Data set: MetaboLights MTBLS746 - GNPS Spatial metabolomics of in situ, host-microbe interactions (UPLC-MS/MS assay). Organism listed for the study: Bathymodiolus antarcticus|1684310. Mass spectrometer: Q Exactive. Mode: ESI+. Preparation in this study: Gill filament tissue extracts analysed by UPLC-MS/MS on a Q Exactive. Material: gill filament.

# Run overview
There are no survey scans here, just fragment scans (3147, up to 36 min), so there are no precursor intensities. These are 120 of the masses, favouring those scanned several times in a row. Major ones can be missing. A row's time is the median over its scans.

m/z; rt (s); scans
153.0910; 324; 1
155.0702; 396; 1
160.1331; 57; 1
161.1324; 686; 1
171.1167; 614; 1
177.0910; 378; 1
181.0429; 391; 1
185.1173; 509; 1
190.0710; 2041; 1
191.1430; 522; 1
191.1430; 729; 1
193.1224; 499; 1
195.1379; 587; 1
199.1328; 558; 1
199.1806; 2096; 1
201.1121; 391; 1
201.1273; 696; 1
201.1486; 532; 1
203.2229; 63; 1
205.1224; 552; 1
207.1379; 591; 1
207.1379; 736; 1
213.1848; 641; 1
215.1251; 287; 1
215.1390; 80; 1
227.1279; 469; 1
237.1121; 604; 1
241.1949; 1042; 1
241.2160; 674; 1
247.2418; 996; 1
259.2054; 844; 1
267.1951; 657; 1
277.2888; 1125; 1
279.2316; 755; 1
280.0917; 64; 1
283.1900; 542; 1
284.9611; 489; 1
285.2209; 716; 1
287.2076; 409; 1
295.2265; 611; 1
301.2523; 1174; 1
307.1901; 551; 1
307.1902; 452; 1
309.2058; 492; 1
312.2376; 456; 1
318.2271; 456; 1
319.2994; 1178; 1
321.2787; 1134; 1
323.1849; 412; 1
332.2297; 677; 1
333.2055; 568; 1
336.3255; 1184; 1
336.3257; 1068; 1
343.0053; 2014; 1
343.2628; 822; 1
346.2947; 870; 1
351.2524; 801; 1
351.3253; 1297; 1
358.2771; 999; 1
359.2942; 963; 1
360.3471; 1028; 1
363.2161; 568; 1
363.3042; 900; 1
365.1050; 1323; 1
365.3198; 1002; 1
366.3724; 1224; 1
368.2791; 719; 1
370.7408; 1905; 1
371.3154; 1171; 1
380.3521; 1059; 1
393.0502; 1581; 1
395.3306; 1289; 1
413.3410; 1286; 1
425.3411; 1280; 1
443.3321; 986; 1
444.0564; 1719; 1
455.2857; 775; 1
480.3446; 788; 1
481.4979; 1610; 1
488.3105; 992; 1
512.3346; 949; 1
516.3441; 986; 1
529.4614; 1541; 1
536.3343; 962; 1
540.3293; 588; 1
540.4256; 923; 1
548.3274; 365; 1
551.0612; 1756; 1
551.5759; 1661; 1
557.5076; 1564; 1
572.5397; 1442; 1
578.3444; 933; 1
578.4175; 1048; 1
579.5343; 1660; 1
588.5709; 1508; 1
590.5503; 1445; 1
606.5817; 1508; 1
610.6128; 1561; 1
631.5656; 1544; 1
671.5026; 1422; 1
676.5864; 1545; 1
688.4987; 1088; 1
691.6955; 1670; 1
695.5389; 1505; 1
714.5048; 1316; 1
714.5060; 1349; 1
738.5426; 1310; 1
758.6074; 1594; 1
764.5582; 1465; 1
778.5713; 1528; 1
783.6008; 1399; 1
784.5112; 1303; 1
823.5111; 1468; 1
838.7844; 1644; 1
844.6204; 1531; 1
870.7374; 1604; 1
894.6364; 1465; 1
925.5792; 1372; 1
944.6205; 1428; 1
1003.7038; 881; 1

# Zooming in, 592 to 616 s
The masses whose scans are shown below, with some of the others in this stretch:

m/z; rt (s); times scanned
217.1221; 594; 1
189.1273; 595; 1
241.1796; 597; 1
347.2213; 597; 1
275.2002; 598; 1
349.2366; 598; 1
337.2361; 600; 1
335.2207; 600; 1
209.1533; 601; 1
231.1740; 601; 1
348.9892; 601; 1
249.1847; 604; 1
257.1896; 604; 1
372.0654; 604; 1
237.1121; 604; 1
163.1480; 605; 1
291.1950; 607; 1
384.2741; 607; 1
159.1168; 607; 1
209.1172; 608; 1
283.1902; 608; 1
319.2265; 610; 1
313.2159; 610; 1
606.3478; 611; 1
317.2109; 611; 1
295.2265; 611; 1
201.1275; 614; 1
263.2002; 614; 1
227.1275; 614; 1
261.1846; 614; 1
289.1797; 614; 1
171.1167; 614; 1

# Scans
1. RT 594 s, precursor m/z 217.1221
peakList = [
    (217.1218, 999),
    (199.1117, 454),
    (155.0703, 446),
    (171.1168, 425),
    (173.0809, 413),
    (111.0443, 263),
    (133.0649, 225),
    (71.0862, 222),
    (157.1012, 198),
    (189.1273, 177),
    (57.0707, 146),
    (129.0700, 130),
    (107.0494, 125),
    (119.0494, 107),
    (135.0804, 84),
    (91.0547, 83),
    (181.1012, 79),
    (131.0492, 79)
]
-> Ion formula C14H17O2+; adduct and structure open. Confidence 0.99.
Fragment ions: 57.0707 C4H9+ | 71.0862 C5H11+ | 91.0547 C7H7+ | 107.0494 C7H7O+ | 111.0443 C6H7O2+ | 119.0494 C8H7O+ (C6H10O lost) | 129.0700 C10H9+ (C4H8O2 lost) | 131.0492 C9H7O+ (C5H10O lost) | 133.0649 C9H9O+ (C5H8O lost) | 135.0804 C9H11O+ (C5H6O lost) | 157.1012 C12H13+ (C2H4O2 lost) | 171.1168 C13H15+ (CH2O2 lost) | 181.1012 C14H13+ (2 H2O lost) | 189.1273 C13H17O+ (CO lost) | 199.1117 C14H15O+ (H2O lost) | 217.1218 C14H17O2+ (precursor)

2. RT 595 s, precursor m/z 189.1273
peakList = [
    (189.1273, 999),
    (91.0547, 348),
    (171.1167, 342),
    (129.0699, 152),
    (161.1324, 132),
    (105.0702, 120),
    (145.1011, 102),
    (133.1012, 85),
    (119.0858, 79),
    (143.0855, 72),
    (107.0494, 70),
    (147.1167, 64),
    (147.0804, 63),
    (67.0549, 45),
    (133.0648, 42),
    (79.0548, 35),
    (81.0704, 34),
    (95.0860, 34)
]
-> Ion formula C13H17O+; adduct and structure open. Confidence 1.00.
Fragment ions: 67.0549 C5H7+ | 79.0548 C6H7+ | 81.0704 C6H9+ | 91.0547 C7H7+ (C6H10O lost) | 95.0860 C7H11+ (C6H6O lost) | 105.0702 C8H9+ (C5H8O lost) | 107.0494 C7H7O+ (C6H10 lost) | 119.0858 C9H11+ (C4H6O lost) | 129.0699 C10H9+ (C3H8O lost) | 133.0648 C9H9O+ (C4H8 lost) | 133.1012 C10H13+ (C3H4O lost) | 143.0855 C11H11+ (C2H6O lost) | 145.1011 C11H13+ (C2H4O lost) | 147.0804 C10H11O+ (C3H6 lost) | 147.1167 C11H15+ (C2H2O lost) | 161.1324 C12H17+ (CO lost) | 171.1167 C13H15+ (H2O lost) | 189.1273 C13H17O+ (precursor)

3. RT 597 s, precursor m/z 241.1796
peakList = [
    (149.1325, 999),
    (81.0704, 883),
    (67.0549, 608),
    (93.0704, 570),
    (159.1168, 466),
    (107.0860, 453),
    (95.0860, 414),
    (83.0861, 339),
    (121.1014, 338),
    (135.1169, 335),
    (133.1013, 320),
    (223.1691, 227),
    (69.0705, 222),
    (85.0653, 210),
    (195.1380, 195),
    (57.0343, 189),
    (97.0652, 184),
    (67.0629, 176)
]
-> A weak lead: FA 12:2;O ethyl ester, C14H24O3, [M+H]+. Confidence 0.56.
Fragment ions: 57.0343 C3H5O+ | 67.0549 C5H7+ | 69.0705 C5H9+ | 81.0704 C6H9+ | 83.0861 C6H11+ | 85.0653 C5H9O+ | 93.0704 C7H9+ | 95.0860 C7H11+ | 97.0652 C6H9O+ | 107.0860 C8H11+ | 135.1169 C10H15+ | 149.1325 C11H17+ (C3H8O3 lost) | 159.1168 C12H15+ | 195.1380 C12H19O2+ (C2H6O lost) | 223.1691 C14H23O2+ (H2O lost)

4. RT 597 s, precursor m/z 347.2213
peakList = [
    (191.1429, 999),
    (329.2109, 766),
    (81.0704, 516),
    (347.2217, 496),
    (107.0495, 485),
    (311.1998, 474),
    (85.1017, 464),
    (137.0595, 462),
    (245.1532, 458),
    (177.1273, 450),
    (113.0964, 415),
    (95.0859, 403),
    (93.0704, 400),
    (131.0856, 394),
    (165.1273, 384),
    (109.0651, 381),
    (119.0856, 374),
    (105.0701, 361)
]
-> Ion formula C21H31O4+; adduct and structure open. Confidence 1.00.
Fragment ions: 81.0704 C6H9+ | 85.1017 C6H13+ | 93.0704 C7H9+ | 95.0859 C7H11+ | 105.0701 C8H9+ | 107.0495 C7H7O+ | 109.0651 C7H9O+ | 113.0964 C7H13O+ | 119.0856 C9H11+ | 131.0856 C10H11+ | 137.0595 C8H9O2+ | 165.1273 C11H17O+ | 177.1273 C12H17O+ | 191.1429 C13H19O+ | 245.1532 C16H21O2+ | 329.2109 C21H29O3+ (H2O lost) | 347.2217 C21H31O4+ (precursor)
Chance of each structure for C21H32O5 [M+H-H2O]+: 0.05 CCCCCC(O)C=CC1C2CC3OC(C=CCCCC(=O)O)C1C3O2 | 0.04 CCCCCC(O)C=CC1C(CC=CCCCC(=O)O)C2OC1C1OC21 | 0.04 CCCCCC(O)C#CC1C(O)CC(=O)C1CC=CCCCCC(=O)O | 0.87 not listed

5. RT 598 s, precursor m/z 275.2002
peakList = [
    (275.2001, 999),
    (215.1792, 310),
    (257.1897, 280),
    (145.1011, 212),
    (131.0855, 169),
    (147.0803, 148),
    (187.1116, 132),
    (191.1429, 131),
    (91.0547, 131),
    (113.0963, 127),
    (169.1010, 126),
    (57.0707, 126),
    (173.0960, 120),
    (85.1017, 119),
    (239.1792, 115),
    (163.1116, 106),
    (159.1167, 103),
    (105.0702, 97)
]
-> Ion formula C18H27O2+; adduct and structure open. Confidence 0.99.
Fragment ions: 57.0707 C4H9+ | 85.1017 C6H13+ | 91.0547 C7H7+ | 105.0702 C8H9+ | 113.0963 C7H13O+ | 131.0855 C10H11+ | 145.1011 C11H13+ | 147.0803 C10H11O+ | 159.1167 C12H15+ | 163.1116 C11H15O+ | 173.0960 C12H13O+ | 187.1116 C13H15O+ (C5H12O lost) | 191.1429 C13H19O+ (C5H8O lost) | 215.1792 C16H23+ (C2H4O2 lost) | 239.1792 C18H23+ (2 H2O lost) | 257.1897 C18H25O+ (H2O lost) | 275.2001 C18H27O2+ (precursor)

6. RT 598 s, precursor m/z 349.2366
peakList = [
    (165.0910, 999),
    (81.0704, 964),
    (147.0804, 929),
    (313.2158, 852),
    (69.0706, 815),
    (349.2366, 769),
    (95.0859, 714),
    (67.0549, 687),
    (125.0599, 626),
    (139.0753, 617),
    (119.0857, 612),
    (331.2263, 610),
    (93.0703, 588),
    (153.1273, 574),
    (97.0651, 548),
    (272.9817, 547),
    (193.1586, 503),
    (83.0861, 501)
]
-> Ion formula C21H33O4+; adduct and structure open. Confidence 1.00.
Fragment ions: 67.0549 C5H7+ | 69.0706 C5H9+ | 81.0704 C6H9+ | 83.0861 C6H11+ | 93.0703 C7H9+ | 95.0859 C7H11+ | 97.0651 C6H9O+ | 119.0857 C9H11+ | 125.0599 C7H9O2+ | 139.0753 C8H11O2+ | 147.0804 C10H11O+ | 153.1273 C10H17O+ | 165.0910 C10H13O2+ | 193.1586 C13H21O+ | 349.2366 C21H33O4+ (precursor)

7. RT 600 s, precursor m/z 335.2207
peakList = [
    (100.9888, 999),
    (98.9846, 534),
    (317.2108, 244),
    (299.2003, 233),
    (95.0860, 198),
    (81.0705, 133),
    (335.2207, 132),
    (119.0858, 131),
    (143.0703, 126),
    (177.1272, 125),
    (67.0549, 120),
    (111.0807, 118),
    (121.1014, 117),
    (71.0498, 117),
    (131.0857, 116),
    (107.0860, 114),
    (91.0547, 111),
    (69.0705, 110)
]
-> Best ion formula, uncertain: C20H31O4+.

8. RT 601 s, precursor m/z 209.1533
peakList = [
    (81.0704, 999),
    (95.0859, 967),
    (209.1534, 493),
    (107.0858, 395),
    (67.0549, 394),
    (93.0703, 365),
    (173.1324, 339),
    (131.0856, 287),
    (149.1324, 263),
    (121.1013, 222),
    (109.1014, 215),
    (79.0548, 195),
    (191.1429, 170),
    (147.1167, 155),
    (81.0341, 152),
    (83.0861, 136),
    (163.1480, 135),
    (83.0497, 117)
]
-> Ion formula C13H21O2+; adduct and structure open. Confidence 1.00.
Fragment ions: 67.0549 C5H7+ | 79.0548 C6H7+ | 81.0341 C5H5O+ | 81.0704 C6H9+ | 83.0497 C5H7O+ | 83.0861 C6H11+ | 93.0703 C7H9+ | 95.0859 C7H11+ | 107.0858 C8H11+ | 109.1014 C8H13+ | 131.0856 C10H11+ | 147.1167 C11H15+ (C2H6O2 lost) | 149.1324 C11H17+ (C2H4O2 lost) | 163.1480 C12H19+ (CH2O2 lost) | 173.1324 C13H17+ (2 H2O lost) | 191.1429 C13H19O+ (H2O lost) | 209.1534 C13H21O2+ (precursor)

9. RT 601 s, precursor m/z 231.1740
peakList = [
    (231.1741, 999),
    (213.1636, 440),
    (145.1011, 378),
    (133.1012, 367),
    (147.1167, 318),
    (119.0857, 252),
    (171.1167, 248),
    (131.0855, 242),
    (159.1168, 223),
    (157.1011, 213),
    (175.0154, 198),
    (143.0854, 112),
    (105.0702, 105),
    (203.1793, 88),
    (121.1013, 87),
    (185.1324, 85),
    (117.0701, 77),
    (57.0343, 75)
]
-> Ion formula C16H23O+; adduct and structure open. Confidence 1.00.
Fragment ions: 57.0343 C3H5O+ | 105.0702 C8H9+ | 117.0701 C9H9+ | 119.0857 C9H11+ | 131.0855 C10H11+ | 133.1012 C10H13+ (C6H10O lost) | 143.0854 C11H11+ (C5H12O lost) | 145.1011 C11H13+ (C5H10O lost) | 147.1167 C11H15+ (C5H8O lost) | 157.1011 C12H13+ (C4H10O lost) | 159.1168 C12H15+ (C4H8O lost) | 171.1167 C13H15+ (C3H8O lost) | 185.1324 C14H17+ (C2H6O lost) | 203.1793 C15H23+ (CO lost) | 213.1636 C16H21+ (H2O lost) | 231.1741 C16H23O+ (precursor)

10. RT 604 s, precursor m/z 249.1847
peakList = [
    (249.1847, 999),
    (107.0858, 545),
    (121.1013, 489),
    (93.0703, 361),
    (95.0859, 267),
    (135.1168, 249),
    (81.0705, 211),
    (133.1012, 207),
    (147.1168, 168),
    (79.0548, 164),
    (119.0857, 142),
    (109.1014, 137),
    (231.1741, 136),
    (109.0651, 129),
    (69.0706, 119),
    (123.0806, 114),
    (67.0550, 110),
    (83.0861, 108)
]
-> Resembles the [M+H]+ spectrum of FA 18:4 (m/z 277.2162); the precursor differs by -C2H4. That gives C16H24O2 ([M+H]+). Reads as C2H4 fewer (chain two carbons shorter). Treat the relationship as a lead only.
Fragment ions: 67.0550 C5H7+ | 69.0706 C5H9+ | 79.0548 C6H7+ | 81.0705 C6H9+ | 83.0861 C6H11+ | 93.0703 C7H9+ | 95.0859 C7H11+ | 107.0858 C8H11+ | 109.0651 C7H9O+ | 109.1014 C8H13+ | 119.0857 C9H11+ | 123.0806 C8H11O+ | 133.1012 C10H13+ | 135.1168 C10H15+ | 147.1168 C11H15+ | 231.1741 C16H23O+ (H2O lost) | 249.1847 C16H25O2+ (precursor)

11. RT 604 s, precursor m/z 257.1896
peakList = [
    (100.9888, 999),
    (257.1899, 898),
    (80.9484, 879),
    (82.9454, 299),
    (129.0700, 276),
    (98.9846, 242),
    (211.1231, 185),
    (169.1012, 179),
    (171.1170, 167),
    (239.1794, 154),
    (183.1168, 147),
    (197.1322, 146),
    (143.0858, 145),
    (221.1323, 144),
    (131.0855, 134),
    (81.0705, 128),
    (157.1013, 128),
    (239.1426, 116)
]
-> Best ion formula, uncertain: C18H25O+.

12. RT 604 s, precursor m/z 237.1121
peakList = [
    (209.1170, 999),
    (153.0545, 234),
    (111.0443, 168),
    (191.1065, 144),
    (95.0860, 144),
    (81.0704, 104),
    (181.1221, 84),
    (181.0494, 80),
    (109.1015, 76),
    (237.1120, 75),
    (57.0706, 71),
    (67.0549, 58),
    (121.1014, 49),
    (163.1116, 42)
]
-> Ion formula C13H17O4+; adduct and structure open. Confidence 0.99.
Fragment ions: 57.0706 C4H9+ | 67.0549 C5H7+ | 81.0704 C6H9+ | 95.0860 C7H11+ | 109.1015 C8H13+ | 111.0443 C6H7O2+ | 153.0545 C8H9O3+ (C5H8O lost) | 163.1116 C11H15O+ (C2H2O3 lost) | 181.0494 C9H9O4+ (C4H8 lost) | 181.1221 C11H17O2+ (C2O2 lost) | 191.1065 C12H15O2+ (CH2O2 lost) | 209.1170 C12H17O3+ (CO lost) | 237.1120 C13H17O4+ (precursor)
Chance of each structure for C13H16O4 [M+H]+: 0.07 CC1(C)CC(=O)C2=C(C1)OC1OC(=O)CC21C | 0.06 CC1(C)CC(=O)C2=C(C1)OC1(CCC(=O)O1)C2 | 0.87 not listed

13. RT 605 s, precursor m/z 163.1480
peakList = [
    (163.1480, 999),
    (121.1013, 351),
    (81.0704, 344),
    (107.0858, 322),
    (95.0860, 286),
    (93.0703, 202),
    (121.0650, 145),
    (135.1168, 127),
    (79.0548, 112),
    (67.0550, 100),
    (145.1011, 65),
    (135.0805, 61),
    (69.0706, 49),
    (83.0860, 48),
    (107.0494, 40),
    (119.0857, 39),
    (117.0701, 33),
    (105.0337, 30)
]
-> Ion formula C12H19+; adduct and structure open. Confidence 1.00.
Fragment ions: 67.0550 C5H7+ (C7H12 lost) | 69.0706 C5H9+ (C7H10 lost) | 79.0548 C6H7+ (C6H12 lost) | 81.0704 C6H9+ (C6H10 lost) | 83.0860 C6H11+ (C6H8 lost) | 93.0703 C7H9+ (C5H10 lost) | 95.0860 C7H11+ (C5H8 lost) | 107.0858 C8H11+ (C4H8 lost) | 119.0857 C9H11+ (C3H8 lost) | 135.1168 C10H15+ (C2H4 lost) | 163.1480 C12H19+ (precursor)

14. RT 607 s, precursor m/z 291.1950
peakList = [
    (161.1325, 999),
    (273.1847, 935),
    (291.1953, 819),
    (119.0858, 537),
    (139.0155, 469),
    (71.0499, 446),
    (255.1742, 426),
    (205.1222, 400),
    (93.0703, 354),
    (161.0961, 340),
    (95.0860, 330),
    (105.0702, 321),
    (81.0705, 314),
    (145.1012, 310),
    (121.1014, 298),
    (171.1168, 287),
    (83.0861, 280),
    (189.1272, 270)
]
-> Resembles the [M+H-H2O]+ spectrum of Prostaglandin A1 (CCCCCC(O)C=CC1C=CC(=O)C1CCCCCCC(=O)O, m/z 319.2268); the precursor differs by -C2H4. Ion formula C18H27O3+. Treat the relationship as a lead only.
Fragment ions: 81.0705 C6H9+ | 83.0861 C6H11+ | 93.0703 C7H9+ | 95.0860 C7H11+ | 105.0702 C8H9+ | 119.0858 C9H11+ | 145.1012 C11H13+ | 161.0961 C11H13O+ | 161.1325 C12H17+ | 171.1168 C13H15+ | 189.1272 C13H17O+ | 255.1742 C18H23O+ (2 H2O lost) | 273.1847 C18H25O2+ (H2O lost) | 291.1953 C18H27O3+ (precursor)

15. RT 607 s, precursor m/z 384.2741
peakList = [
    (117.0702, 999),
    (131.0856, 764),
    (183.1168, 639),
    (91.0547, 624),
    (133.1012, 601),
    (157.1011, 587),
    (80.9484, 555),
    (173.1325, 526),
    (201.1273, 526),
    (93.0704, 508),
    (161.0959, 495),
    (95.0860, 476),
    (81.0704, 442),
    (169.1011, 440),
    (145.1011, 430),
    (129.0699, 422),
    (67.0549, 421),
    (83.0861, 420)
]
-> Ion C21H38NO5+, likely [M+NH4]+ of C21H34O5; structure open. Confidence 0.95.
Fragment ions: 67.0549 C5H7+ | 81.0704 C6H9+ | 83.0861 C6H11+ | 91.0547 C7H7+ | 93.0704 C7H9+ | 95.0860 C7H11+ | 117.0702 C9H9+ | 129.0699 C10H9+ | 131.0856 C10H11+ | 133.1012 C10H13+ | 145.1011 C11H13+ | 157.1011 C12H13+ | 161.0959 C11H13O+ | 169.1011 C13H13+ | 173.1325 C13H17+ | 183.1168 C14H15+ | 201.1273 C14H17O+

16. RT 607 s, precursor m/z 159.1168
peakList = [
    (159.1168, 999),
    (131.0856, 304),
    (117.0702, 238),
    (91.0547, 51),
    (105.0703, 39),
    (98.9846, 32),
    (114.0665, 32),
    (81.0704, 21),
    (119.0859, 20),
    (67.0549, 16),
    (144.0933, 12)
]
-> Ion formula C12H15+; adduct and structure open. Confidence 1.00.
Fragment ions: 67.0549 C5H7+ (C7H8 lost) | 81.0704 C6H9+ (C6H6 lost) | 91.0547 C7H7+ (C5H8 lost) | 105.0703 C8H9+ (C4H6 lost) | 117.0702 C9H9+ (C3H6 lost) | 119.0859 C9H11+ (C3H4 lost) | 131.0856 C10H11+ (C2H4 lost) | 159.1168 C12H15+ (precursor)

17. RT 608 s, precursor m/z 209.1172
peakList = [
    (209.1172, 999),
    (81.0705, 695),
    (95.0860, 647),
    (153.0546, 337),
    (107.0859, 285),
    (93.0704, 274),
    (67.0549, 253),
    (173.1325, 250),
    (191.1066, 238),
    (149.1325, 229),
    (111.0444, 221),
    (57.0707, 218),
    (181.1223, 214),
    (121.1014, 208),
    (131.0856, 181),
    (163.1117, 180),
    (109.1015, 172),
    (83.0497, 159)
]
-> Ion formula C12H17O3+; adduct and structure open. Confidence 1.00.
Fragment ions: 57.0707 C4H9+ | 67.0549 C5H7+ | 81.0705 C6H9+ | 83.0497 C5H7O+ | 93.0704 C7H9+ | 95.0860 C7H11+ | 107.0859 C8H11+ | 109.1015 C8H13+ | 111.0444 C6H7O2+ (C6H10O lost) | 131.0856 C10H11+ (C2H6O3 lost) | 153.0546 C8H9O3+ (C4H8 lost) | 163.1117 C11H15O+ (CH2O2 lost) | 181.1223 C11H17O2+ (CO lost) | 191.1066 C12H15O2+ (H2O lost) | 209.1172 C12H17O3+ (precursor)

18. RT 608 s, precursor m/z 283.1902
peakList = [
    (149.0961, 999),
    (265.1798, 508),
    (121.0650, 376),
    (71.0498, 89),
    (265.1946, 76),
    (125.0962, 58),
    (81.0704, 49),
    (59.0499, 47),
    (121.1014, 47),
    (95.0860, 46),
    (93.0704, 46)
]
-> Ion C16H27O4+, likely [M+H]+ of C16H26O4; structure open. Confidence 0.91.
Fragment ions: 59.0499 C3H7O+ | 71.0498 C4H7O+ | 81.0704 C6H9+ | 93.0704 C7H9+ | 95.0860 C7H11+ | 121.0650 C8H9O+ | 125.0962 C8H13O+ | 149.0961 C10H13O+ | 265.1798 C16H25O3+ (H2O lost)

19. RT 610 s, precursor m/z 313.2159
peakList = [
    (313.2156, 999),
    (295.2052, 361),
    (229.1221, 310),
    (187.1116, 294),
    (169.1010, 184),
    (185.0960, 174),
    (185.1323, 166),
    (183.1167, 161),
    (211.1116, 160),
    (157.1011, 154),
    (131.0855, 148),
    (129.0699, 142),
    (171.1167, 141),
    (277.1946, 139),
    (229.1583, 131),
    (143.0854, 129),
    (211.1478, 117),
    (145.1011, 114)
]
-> Ion formula C21H29O2+; adduct and structure open. Confidence 1.00.
Fragment ions: 129.0699 C10H9+ | 131.0855 C10H11+ | 143.0854 C11H11+ | 145.1011 C11H13+ | 157.1011 C12H13+ | 169.1010 C13H13+ | 171.1167 C13H15+ | 183.1167 C14H15+ | 185.0960 C13H13O+ | 185.1323 C14H17+ | 187.1116 C13H15O+ | 211.1116 C15H15O+ | 211.1478 C16H19+ | 229.1221 C15H17O2+ (C6H12 lost) | 229.1583 C16H21O+ (C5H8O lost) | 313.2156 C21H29O2+ (precursor)

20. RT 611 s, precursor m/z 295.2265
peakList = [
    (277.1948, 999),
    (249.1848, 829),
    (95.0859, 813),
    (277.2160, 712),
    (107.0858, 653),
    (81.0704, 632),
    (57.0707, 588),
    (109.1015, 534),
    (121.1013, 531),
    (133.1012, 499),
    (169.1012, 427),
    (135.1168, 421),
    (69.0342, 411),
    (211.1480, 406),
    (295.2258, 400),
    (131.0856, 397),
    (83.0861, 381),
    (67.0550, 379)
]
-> Ion formula C18H31O3+; adduct and structure open. Confidence 1.00.
Fragment ions: 57.0707 C4H9+ | 67.0550 C5H7+ | 69.0342 C4H5O+ | 81.0704 C6H9+ | 83.0861 C6H11+ | 95.0859 C7H11+ | 107.0858 C8H11+ | 109.1015 C8H13+ | 131.0856 C10H11+ | 133.1012 C10H13+ | 135.1168 C10H15+ | 211.1480 C16H19+ | 249.1848 C16H25O2+ (C2H6O lost) | 277.2160 C18H29O2+ (H2O lost) | 295.2258 C18H31O3+ (precursor)

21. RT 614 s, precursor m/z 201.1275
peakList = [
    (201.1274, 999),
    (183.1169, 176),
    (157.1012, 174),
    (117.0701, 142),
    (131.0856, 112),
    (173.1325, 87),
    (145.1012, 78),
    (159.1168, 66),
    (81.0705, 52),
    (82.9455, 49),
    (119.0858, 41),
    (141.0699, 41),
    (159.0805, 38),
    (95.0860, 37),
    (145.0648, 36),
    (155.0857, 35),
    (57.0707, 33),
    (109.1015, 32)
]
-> Ion formula C14H17O+; adduct and structure open. Confidence 1.00.
Fragment ions: 57.0707 C4H9+ | 81.0705 C6H9+ | 95.0860 C7H11+ | 109.1015 C8H13+ (C6H4O lost) | 117.0701 C9H9+ (C5H8O lost) | 119.0858 C9H11+ (C5H6O lost) | 131.0856 C10H11+ (C4H6O lost) | 141.0699 C11H9+ (C3H8O lost) | 145.0648 C10H9O+ (C4H8 lost) | 145.1012 C11H13+ (C3H4O lost) | 155.0857 C12H11+ (C2H6O lost) | 157.1012 C12H13+ (C2H4O lost) | 159.0805 C11H11O+ (C3H6 lost) | 159.1168 C12H15+ (C2H2O lost) | 173.1325 C13H17+ (CO lost) | 183.1169 C14H15+ (H2O lost) | 201.1274 C14H17O+ (precursor)

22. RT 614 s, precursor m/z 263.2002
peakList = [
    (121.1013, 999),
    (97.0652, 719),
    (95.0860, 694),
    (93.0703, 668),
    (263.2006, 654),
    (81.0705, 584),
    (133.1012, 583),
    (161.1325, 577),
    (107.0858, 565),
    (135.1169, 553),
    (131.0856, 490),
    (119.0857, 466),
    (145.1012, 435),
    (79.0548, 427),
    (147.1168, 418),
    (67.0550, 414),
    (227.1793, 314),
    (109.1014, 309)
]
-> A weak lead: FA 17:3;O, C17H28O3, [M+H-H2O]+. Confidence 0.55.
Fragment ions: 67.0550 C5H7+ | 79.0548 C6H7+ | 81.0705 C6H9+ | 93.0703 C7H9+ | 95.0860 C7H11+ | 97.0652 C6H9O+ | 107.0858 C8H11+ | 109.1014 C8H13+ | 119.0857 C9H11+ | 131.0856 C10H11+ | 133.1012 C10H13+ | 135.1169 C10H15+ | 145.1012 C11H13+ | 147.1168 C11H15+ | 161.1325 C12H17+ | 227.1793 C17H23+ (2 H2O lost) | 263.2006 C17H27O2+ (precursor)

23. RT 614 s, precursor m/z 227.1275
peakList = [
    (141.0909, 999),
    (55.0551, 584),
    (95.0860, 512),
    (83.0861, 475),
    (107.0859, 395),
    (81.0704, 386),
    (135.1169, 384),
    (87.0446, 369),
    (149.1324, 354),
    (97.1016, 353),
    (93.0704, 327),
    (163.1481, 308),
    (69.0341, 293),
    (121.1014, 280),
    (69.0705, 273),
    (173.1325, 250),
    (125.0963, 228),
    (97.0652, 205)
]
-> Ion formula C12H19O4+; adduct and structure open. May be an in-source fragment. Confidence 0.99.
Fragment ions: 55.0551 C4H7+ | 69.0341 C4H5O+ | 69.0705 C5H9+ | 81.0704 C6H9+ | 83.0861 C6H11+ | 87.0446 C4H7O2+ | 93.0704 C7H9+ | 95.0860 C7H11+ | 97.0652 C6H9O+ | 97.1016 C7H13+ | 107.0859 C8H11+ | 125.0963 C8H13O+ | 135.1169 C10H15+ (C2H4O4 lost) | 141.0909 C8H13O2+ (C4H6O2 lost) | 149.1324 C11H17+ (CH2O4 lost)

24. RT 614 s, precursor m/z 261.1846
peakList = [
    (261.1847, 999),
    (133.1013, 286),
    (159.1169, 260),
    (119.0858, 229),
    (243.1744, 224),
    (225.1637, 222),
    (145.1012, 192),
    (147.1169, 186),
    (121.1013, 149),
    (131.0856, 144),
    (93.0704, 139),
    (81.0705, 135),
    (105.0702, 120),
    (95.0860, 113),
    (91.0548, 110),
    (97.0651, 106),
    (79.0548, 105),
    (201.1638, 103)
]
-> Ion formula C17H25O2+; adduct and structure open. Confidence 0.99.
Fragment ions: 79.0548 C6H7+ | 81.0705 C6H9+ | 91.0548 C7H7+ | 93.0704 C7H9+ | 95.0860 C7H11+ | 97.0651 C6H9O+ | 105.0702 C8H9+ | 119.0858 C9H11+ | 131.0856 C10H11+ | 133.1013 C10H13+ | 145.1012 C11H13+ | 147.1169 C11H15+ | 159.1169 C12H15+ | 201.1638 C15H21+ (C2H4O2 lost) | 225.1637 C17H21+ (2 H2O lost) | 243.1744 C17H23O+ (H2O lost) | 261.1847 C17H25O2+ (precursor)

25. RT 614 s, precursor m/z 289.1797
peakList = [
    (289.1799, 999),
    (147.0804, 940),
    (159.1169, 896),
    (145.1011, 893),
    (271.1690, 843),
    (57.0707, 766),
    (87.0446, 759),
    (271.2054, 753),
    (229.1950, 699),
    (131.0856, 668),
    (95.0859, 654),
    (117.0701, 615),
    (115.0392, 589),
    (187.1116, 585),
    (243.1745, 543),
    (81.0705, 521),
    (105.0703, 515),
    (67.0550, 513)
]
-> Ion formula C18H25O3+; adduct and structure open. Confidence 0.99.
Fragment ions: 57.0707 C4H9+ | 67.0550 C5H7+ | 81.0705 C6H9+ | 87.0446 C4H7O2+ | 95.0859 C7H11+ | 105.0703 C8H9+ | 115.0392 C5H7O3+ | 117.0701 C9H9+ | 131.0856 C10H11+ | 145.1011 C11H13+ | 147.0804 C10H11O+ | 159.1169 C12H15+ | 187.1116 C13H15O+ | 243.1745 C17H23O+ (CH2O2 lost) | 271.1690 C18H23O2+ (H2O lost) | 289.1799 C18H25O3+ (precursor)

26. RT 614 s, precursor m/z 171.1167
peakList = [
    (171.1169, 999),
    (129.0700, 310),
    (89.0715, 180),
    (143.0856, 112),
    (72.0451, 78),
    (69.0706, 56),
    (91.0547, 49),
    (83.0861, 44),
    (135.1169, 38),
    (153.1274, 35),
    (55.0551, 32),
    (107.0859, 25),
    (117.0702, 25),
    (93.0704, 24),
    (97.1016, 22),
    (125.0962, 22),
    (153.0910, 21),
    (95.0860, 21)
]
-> Best ion formula, uncertain: C13H15+. Confidence 0.84.
Fragment ions: 55.0551 C4H7+ | 69.0706 C5H9+ | 83.0861 C6H11+ (C7H4 lost) | 91.0547 C7H7+ (C6H8 lost) | 93.0704 C7H9+ (C6H6 lost) | 95.0860 C7H11+ (C6H4 lost) | 107.0859 C8H11+ (C5H4 lost) | 117.0702 C9H9+ (C4H6 lost) | 129.0700 C10H9+ (C3H6 lost) | 143.0856 C11H11+ (C2H4 lost) | 171.1169 C13H15+ (precursor)

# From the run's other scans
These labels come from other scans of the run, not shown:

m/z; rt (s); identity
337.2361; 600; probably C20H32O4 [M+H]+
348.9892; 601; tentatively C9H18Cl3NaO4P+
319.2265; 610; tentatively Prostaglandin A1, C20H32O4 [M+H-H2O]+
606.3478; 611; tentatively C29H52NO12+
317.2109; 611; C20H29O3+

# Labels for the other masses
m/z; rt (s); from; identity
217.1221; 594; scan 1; C14H17O2+
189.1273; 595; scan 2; C13H17O+
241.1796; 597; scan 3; tentatively FA 12:2;O ethyl ester, C14H24O3 [M+H]+
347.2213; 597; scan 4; C21H31O4+
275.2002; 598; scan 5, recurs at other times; C18H27O2+ (perhaps background, or a peak's tail)
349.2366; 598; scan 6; C21H33O4+
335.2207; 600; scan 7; tentatively C20H31O4+
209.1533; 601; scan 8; C13H21O2+
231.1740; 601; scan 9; C16H23O+
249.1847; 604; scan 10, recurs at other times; probably C16H24O2 [M+H]+ (perhaps background, or a peak's tail)
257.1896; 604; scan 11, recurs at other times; tentatively C18H25O+ (perhaps background, or a peak's tail)
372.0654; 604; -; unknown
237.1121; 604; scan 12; C13H17O4+
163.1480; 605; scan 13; C12H19+
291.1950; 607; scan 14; C18H27O3+
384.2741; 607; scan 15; probably C21H34O5 [M+NH4]+
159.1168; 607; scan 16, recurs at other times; C12H15+ (perhaps background, or a peak's tail)
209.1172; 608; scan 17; C12H17O3+
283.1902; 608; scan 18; probably C16H26O4 [M+H]+
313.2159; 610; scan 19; C21H29O2+
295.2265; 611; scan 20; C18H31O3+
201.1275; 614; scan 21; C14H17O+
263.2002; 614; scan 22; tentatively FA 17:3;O, C17H28O3 [M+H-H2O]+
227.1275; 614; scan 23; C12H19O4+
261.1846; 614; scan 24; C17H25O2+
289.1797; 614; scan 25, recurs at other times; C18H25O3+ (perhaps background, or a peak's tail)
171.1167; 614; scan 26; tentatively C13H15+